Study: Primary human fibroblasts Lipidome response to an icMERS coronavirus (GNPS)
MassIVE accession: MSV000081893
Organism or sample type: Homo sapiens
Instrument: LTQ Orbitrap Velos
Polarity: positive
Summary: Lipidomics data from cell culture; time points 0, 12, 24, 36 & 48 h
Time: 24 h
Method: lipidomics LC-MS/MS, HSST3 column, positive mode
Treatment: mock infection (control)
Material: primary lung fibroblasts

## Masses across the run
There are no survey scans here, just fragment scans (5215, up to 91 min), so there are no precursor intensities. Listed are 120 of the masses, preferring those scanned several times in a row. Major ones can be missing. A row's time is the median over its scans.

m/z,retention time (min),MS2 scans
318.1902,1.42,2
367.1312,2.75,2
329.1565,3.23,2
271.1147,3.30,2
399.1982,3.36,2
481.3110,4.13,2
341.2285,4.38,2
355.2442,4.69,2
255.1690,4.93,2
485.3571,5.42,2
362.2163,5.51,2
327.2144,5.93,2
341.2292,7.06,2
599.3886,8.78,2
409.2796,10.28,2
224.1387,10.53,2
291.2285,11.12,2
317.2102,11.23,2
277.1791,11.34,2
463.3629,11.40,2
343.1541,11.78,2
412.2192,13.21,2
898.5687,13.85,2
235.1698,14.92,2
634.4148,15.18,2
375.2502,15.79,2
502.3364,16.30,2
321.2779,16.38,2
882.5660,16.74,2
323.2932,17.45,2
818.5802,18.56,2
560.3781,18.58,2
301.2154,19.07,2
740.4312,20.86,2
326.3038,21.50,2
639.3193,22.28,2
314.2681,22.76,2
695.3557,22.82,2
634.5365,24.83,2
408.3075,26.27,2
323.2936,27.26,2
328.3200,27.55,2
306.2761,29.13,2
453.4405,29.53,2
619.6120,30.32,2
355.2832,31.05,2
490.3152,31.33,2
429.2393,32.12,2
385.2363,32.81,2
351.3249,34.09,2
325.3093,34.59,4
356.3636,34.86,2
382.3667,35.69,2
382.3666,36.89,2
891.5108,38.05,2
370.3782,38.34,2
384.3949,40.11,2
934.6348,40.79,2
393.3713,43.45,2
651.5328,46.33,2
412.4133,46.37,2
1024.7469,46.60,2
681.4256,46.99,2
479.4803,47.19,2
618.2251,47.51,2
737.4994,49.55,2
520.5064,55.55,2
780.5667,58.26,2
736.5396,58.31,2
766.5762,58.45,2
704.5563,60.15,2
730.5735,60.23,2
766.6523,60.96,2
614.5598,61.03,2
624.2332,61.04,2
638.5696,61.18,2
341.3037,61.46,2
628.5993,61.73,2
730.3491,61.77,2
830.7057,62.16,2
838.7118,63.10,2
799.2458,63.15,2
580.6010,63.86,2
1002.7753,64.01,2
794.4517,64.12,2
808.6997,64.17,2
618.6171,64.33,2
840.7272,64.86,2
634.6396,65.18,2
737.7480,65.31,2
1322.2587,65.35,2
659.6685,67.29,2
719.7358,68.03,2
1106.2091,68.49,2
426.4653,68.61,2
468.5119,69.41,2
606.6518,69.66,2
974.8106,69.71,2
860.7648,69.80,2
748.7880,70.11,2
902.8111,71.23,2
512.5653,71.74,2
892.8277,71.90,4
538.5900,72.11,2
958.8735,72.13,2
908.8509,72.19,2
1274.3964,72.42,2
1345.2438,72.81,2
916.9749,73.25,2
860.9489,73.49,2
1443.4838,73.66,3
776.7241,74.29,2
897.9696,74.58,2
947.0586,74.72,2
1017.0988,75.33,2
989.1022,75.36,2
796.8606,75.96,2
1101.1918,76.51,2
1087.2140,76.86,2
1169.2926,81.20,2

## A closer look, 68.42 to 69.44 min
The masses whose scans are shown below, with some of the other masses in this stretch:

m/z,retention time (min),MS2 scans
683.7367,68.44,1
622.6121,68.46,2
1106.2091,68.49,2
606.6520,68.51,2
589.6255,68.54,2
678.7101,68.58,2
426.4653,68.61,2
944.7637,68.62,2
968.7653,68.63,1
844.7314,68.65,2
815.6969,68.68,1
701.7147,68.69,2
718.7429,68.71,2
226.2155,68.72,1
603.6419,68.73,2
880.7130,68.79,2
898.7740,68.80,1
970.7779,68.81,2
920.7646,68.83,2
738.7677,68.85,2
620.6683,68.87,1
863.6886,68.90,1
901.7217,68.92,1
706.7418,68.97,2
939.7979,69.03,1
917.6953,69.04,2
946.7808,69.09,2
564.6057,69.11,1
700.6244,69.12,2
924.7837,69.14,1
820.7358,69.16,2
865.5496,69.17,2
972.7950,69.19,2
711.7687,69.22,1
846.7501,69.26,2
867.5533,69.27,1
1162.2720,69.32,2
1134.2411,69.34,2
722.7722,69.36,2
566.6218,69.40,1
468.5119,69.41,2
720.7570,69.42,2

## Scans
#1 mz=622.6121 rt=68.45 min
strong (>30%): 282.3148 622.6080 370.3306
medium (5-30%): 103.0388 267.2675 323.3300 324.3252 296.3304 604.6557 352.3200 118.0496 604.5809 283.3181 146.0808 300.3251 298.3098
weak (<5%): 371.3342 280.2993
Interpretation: Ion formula probably C40H80NO3+. A better scan would help confirm this. Confidence 0.75.
Peaks: m/z 103.0388 C4H7O3+; m/z 118.0496 C4H8NO3+; m/z 146.0808 C6H12NO3+; m/z 267.2675 C18H35O+; m/z 282.3148 C19H40N+; m/z 296.3304 C20H42N+; m/z 298.3098 C19H40NO+; m/z 300.3251 C19H42NO+; m/z 323.3300 C22H43O+; m/z 324.3252 C21H42NO+; m/z 352.3200 C22H42NO2+; m/z 370.3306 C22H44NO3+; m/z 622.6080 C40H80NO3+ precursor

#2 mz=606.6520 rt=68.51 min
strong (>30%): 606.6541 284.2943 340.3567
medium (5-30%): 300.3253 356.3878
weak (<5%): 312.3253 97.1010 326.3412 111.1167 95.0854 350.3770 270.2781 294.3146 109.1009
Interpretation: Ion formula probably C41H84NO+. Confidence 0.67.
Ranked candidates for C41H83NO [M+H]+: CCCCCCCCCCCCCCCCCCCCCC(=O)NCCCCCCCCCCCCCCCCCCC (in silico) 0.07; CCCCCCCCCCCCCCCCCCCCCCCNC(=O)CCCCCCCCCCCCCCCCC (in silico) 0.05; none of these 0.88
Peaks: m/z 97.1010 C7H13+; m/z 284.2943 C18H38NO+; m/z 300.3253 C19H42NO+; m/z 312.3253 C20H42NO+; m/z 340.3567 C22H46NO+; m/z 356.3878 C23H50NO+; m/z 606.6541 C41H84NO+ precursor

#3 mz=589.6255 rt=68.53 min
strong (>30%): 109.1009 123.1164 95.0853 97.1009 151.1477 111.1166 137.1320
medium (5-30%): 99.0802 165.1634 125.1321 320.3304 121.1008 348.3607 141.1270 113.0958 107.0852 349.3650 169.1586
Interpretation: Ion formula probably C41H81O+. Confidence 0.52.
Peaks: m/z 95.0853 C7H11+; m/z 97.1009 C7H13+; m/z 99.0802 C6H11O+; m/z 107.0852 C8H11+; m/z 109.1009 C8H13+; m/z 111.1166 C8H15+; m/z 113.0958 C7H13O+; m/z 121.1008 C9H13+; m/z 123.1164 C9H15+; m/z 125.1321 C9H17+; m/z 137.1320 C10H17+; m/z 141.1270 C9H17O+; m/z 151.1477 C11H19+; m/z 165.1634 C12H21+; m/z 169.1586 C11H21O+

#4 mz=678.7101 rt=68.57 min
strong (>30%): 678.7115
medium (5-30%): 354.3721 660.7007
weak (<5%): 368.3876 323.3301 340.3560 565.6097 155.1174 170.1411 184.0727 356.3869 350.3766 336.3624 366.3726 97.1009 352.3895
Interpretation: The ion is C45H92NO2+. Confidence 0.94.
Peaks: m/z 323.3301 C22H43O+; m/z 336.3624 C23H46N+; m/z 340.3560 C22H46NO+; m/z 350.3766 C24H48N+; m/z 354.3721 C23H48NO+; m/z 356.3869 C23H50NO+; m/z 366.3726 C24H48NO+; m/z 368.3876 C24H50NO+; m/z 660.7007 C45H90NO+ (H2O lost); m/z 678.7115 C45H92NO2+ precursor

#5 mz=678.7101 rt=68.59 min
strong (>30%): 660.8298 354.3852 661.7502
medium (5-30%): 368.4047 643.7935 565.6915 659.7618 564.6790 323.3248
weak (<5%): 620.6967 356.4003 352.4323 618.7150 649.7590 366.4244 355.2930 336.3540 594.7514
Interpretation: The ion is C45H92NO2+. A better scan would help confirm this.

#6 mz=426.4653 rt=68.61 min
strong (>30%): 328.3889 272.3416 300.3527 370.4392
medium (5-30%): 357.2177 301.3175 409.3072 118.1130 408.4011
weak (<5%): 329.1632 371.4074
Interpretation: The ion is C28H60NO+. A better scan would help confirm this. Some main peaks are unassigned, so the spectrum may be mixed.

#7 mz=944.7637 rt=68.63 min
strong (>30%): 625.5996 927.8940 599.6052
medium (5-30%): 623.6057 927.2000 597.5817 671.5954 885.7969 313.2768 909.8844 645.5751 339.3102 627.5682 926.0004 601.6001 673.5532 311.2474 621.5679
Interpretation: Ion formula probably C61H102NO6+. A better scan would help confirm this.

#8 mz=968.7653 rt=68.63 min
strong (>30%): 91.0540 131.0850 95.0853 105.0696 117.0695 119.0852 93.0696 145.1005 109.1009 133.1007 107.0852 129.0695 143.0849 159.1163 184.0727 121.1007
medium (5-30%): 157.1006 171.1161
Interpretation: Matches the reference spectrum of TG 60:12: C63H98O6, ion [M+NH4]+. Belongs to triacylglycerol.
Peaks: m/z 91.0540 C7H7+; m/z 93.0696 C7H9+; m/z 95.0853 C7H11+; m/z 105.0696 C8H9+; m/z 107.0852 C8H11+; m/z 109.1009 C8H13+; m/z 117.0695 C9H9+; m/z 119.0852 C9H11+; m/z 121.1007 C9H13+; m/z 129.0695 C10H9+; m/z 131.0850 C10H11+; m/z 133.1007 C10H13+; m/z 143.0849 C11H11+; m/z 145.1005 C11H13+; m/z 157.1006 C12H13+; m/z 159.1163 C12H15+; m/z 171.1161 C13H15+

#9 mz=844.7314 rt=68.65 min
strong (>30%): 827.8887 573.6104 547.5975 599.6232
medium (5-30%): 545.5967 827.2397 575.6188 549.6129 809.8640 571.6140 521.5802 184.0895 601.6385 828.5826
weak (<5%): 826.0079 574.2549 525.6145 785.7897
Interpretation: The ion is C53H98NO6+. A better scan would help confirm this.

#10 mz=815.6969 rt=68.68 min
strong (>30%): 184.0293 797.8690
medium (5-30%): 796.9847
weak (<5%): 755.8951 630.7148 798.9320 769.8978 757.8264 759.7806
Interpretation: Ion formula probably C47H96N2O6P+.

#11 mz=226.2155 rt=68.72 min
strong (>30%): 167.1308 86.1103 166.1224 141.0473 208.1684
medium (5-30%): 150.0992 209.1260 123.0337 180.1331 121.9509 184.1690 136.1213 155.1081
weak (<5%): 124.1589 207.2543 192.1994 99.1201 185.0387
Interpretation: Ion formula probably C14H28NO+. Some main peaks are unassigned, so the spectrum may be mixed.

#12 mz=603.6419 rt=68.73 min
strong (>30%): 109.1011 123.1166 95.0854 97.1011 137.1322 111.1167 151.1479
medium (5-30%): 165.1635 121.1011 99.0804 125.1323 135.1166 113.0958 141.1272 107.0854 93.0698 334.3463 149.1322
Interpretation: Ion formula probably C42H83O+. Confidence 0.74.
Peaks: m/z 93.0698 C7H9+; m/z 95.0854 C7H11+; m/z 97.1011 C7H13+; m/z 99.0804 C6H11O+; m/z 107.0854 C8H11+; m/z 109.1011 C8H13+; m/z 111.1167 C8H15+; m/z 113.0958 C7H13O+; m/z 121.1011 C9H13+; m/z 123.1166 C9H15+; m/z 125.1323 C9H17+; m/z 135.1166 C10H15+; m/z 137.1322 C10H17+; m/z 141.1272 C9H17O+; m/z 149.1322 C11H17+; m/z 151.1479 C11H19+; m/z 165.1635 C12H21+

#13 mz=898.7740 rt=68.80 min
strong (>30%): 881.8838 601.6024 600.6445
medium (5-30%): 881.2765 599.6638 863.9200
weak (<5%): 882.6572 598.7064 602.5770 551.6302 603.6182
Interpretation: Ion formula probably C57H102NO6+. The selected precursor is its M+2 isotope peak.

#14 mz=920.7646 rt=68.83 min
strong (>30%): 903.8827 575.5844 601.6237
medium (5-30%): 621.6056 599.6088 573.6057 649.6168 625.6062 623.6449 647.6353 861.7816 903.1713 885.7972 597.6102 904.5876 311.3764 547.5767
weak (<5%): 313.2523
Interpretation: Ion formula probably C59H102NO6+.

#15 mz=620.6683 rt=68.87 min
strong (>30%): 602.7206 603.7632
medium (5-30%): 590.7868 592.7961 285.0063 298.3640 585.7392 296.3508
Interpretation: Ion formula probably C42H86NO+. A better scan would help confirm this.

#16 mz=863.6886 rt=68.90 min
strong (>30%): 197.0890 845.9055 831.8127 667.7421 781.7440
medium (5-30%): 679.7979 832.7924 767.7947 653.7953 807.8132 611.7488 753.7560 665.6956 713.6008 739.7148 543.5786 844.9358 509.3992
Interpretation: Ion formula probably C59H91O4+. Some main peaks are unassigned, so the spectrum may be mixed.

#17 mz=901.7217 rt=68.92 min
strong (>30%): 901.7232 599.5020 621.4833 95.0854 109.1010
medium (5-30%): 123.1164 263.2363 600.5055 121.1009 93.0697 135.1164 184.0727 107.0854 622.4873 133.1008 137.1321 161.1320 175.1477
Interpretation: Ion formula probably C57H98NaO6+.
Peaks: m/z 93.0697 C7H9+; m/z 95.0854 C7H11+; m/z 107.0854 C8H11+; m/z 109.1010 C8H13+; m/z 121.1009 C9H13+; m/z 123.1164 C9H15+; m/z 133.1008 C10H13+; m/z 135.1164 C10H15+; m/z 137.1321 C10H17+; m/z 161.1320 C12H17+; m/z 175.1477 C13H19+; m/z 263.2363 C18H31O+; m/z 901.7232 C57H98NaO6+ precursor

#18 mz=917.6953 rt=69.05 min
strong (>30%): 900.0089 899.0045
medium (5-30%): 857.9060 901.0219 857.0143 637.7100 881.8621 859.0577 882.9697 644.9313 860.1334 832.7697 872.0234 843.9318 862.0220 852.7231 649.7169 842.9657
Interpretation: Ion formula probably C57H98KO6+. This ion alone may not settle the call.

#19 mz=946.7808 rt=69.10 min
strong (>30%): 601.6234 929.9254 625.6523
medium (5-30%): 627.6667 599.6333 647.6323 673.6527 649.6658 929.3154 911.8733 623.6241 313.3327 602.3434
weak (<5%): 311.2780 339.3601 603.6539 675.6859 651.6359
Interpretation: Ion formula probably C61H104NO6+.

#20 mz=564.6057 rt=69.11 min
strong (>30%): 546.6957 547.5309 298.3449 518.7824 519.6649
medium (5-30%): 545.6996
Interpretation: Ion formula probably C38H78NO+.

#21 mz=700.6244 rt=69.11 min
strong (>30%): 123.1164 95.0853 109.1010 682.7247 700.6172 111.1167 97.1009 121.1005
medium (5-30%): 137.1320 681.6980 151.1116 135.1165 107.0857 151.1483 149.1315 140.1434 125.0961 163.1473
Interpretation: Fragments with one fitting formula: 163.1473 C12H19+, 151.1483 C11H19+, 151.1116 C10H15O+, 149.1315 C11H17+, 140.1434 C9H18N+, 137.1320 C10H17+, 135.1165 C10H15+, 125.0961 C8H13O+, 123.1164 C9H15+, 121.1005 C9H13+, 111.1167 C8H15+, 109.1010 C8H13+, 107.0857 C8H11+, 97.1009 C7H13+, 95.0853 C7H11+. Candidate ion formulas, none certain: C45H82NO4+ 0.26.

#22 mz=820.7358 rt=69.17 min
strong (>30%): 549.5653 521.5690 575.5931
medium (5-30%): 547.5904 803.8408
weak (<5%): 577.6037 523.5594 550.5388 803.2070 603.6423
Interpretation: The ion is C51H98NO6+. A better scan would help confirm this.

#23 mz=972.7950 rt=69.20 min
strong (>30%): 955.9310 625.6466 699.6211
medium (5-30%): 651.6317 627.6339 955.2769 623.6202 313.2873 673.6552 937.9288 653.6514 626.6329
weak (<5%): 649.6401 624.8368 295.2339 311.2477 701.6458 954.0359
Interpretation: Ion formula probably C63H106NO6+. A better scan would help confirm this.

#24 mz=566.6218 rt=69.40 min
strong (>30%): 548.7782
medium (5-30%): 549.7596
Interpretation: The ion is C38H80NO+. A better scan would help confirm this.

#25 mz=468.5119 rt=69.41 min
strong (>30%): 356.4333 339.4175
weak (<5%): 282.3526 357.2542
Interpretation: The ion is C31H66NO+. A better scan would help confirm this. Some main peaks are unassigned, so the spectrum may be mixed.

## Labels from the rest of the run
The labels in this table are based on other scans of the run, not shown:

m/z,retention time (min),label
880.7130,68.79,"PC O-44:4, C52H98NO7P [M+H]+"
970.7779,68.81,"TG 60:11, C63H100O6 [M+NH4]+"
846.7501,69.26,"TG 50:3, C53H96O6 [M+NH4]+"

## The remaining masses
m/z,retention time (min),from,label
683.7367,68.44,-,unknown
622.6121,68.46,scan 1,tentatively C40H80NO3+
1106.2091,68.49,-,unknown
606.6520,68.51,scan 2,tentatively C41H84NO+
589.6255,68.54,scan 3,tentatively C41H81O+
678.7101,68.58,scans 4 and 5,C45H92NO2+
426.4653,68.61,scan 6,probably C28H60NO+ (the spectrum may be mixed)
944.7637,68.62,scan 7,tentatively C61H102NO6+
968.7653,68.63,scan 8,"putatively TG 60:12, C63H98O6 [M+NH4]+"
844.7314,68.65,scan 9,probably C53H98NO6+
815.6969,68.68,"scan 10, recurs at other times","tentatively C47H96N2O6P+ (perhaps background, or a peak's tail)"
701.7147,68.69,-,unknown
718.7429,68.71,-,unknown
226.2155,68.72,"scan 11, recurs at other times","tentatively C14H28NO+ (the spectrum may be mixed) (perhaps background, or a peak's tail)"
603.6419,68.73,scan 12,tentatively C42H83O+
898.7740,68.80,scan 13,perhaps an isotope peak of C57H102NO6+
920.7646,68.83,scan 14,tentatively C59H102NO6+
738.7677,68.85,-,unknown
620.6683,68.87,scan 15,tentatively C42H86NO+
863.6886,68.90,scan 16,tentatively C59H91O4+ (the spectrum may be mixed)
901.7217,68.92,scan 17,tentatively C57H98NaO6+
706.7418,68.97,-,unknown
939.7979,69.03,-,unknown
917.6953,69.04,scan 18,tentatively C57H98KO6+
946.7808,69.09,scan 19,tentatively C61H104NO6+
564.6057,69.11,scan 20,tentatively C38H78NO+
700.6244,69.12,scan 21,unknown
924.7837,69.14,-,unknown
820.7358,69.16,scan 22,probably C51H98NO6+
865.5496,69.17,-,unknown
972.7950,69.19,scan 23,tentatively C63H106NO6+
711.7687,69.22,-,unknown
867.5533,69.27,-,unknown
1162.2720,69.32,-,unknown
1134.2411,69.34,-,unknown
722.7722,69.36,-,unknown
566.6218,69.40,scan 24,probably C38H80NO+
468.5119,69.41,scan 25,probably C31H66NO+ (the spectrum may be mixed)
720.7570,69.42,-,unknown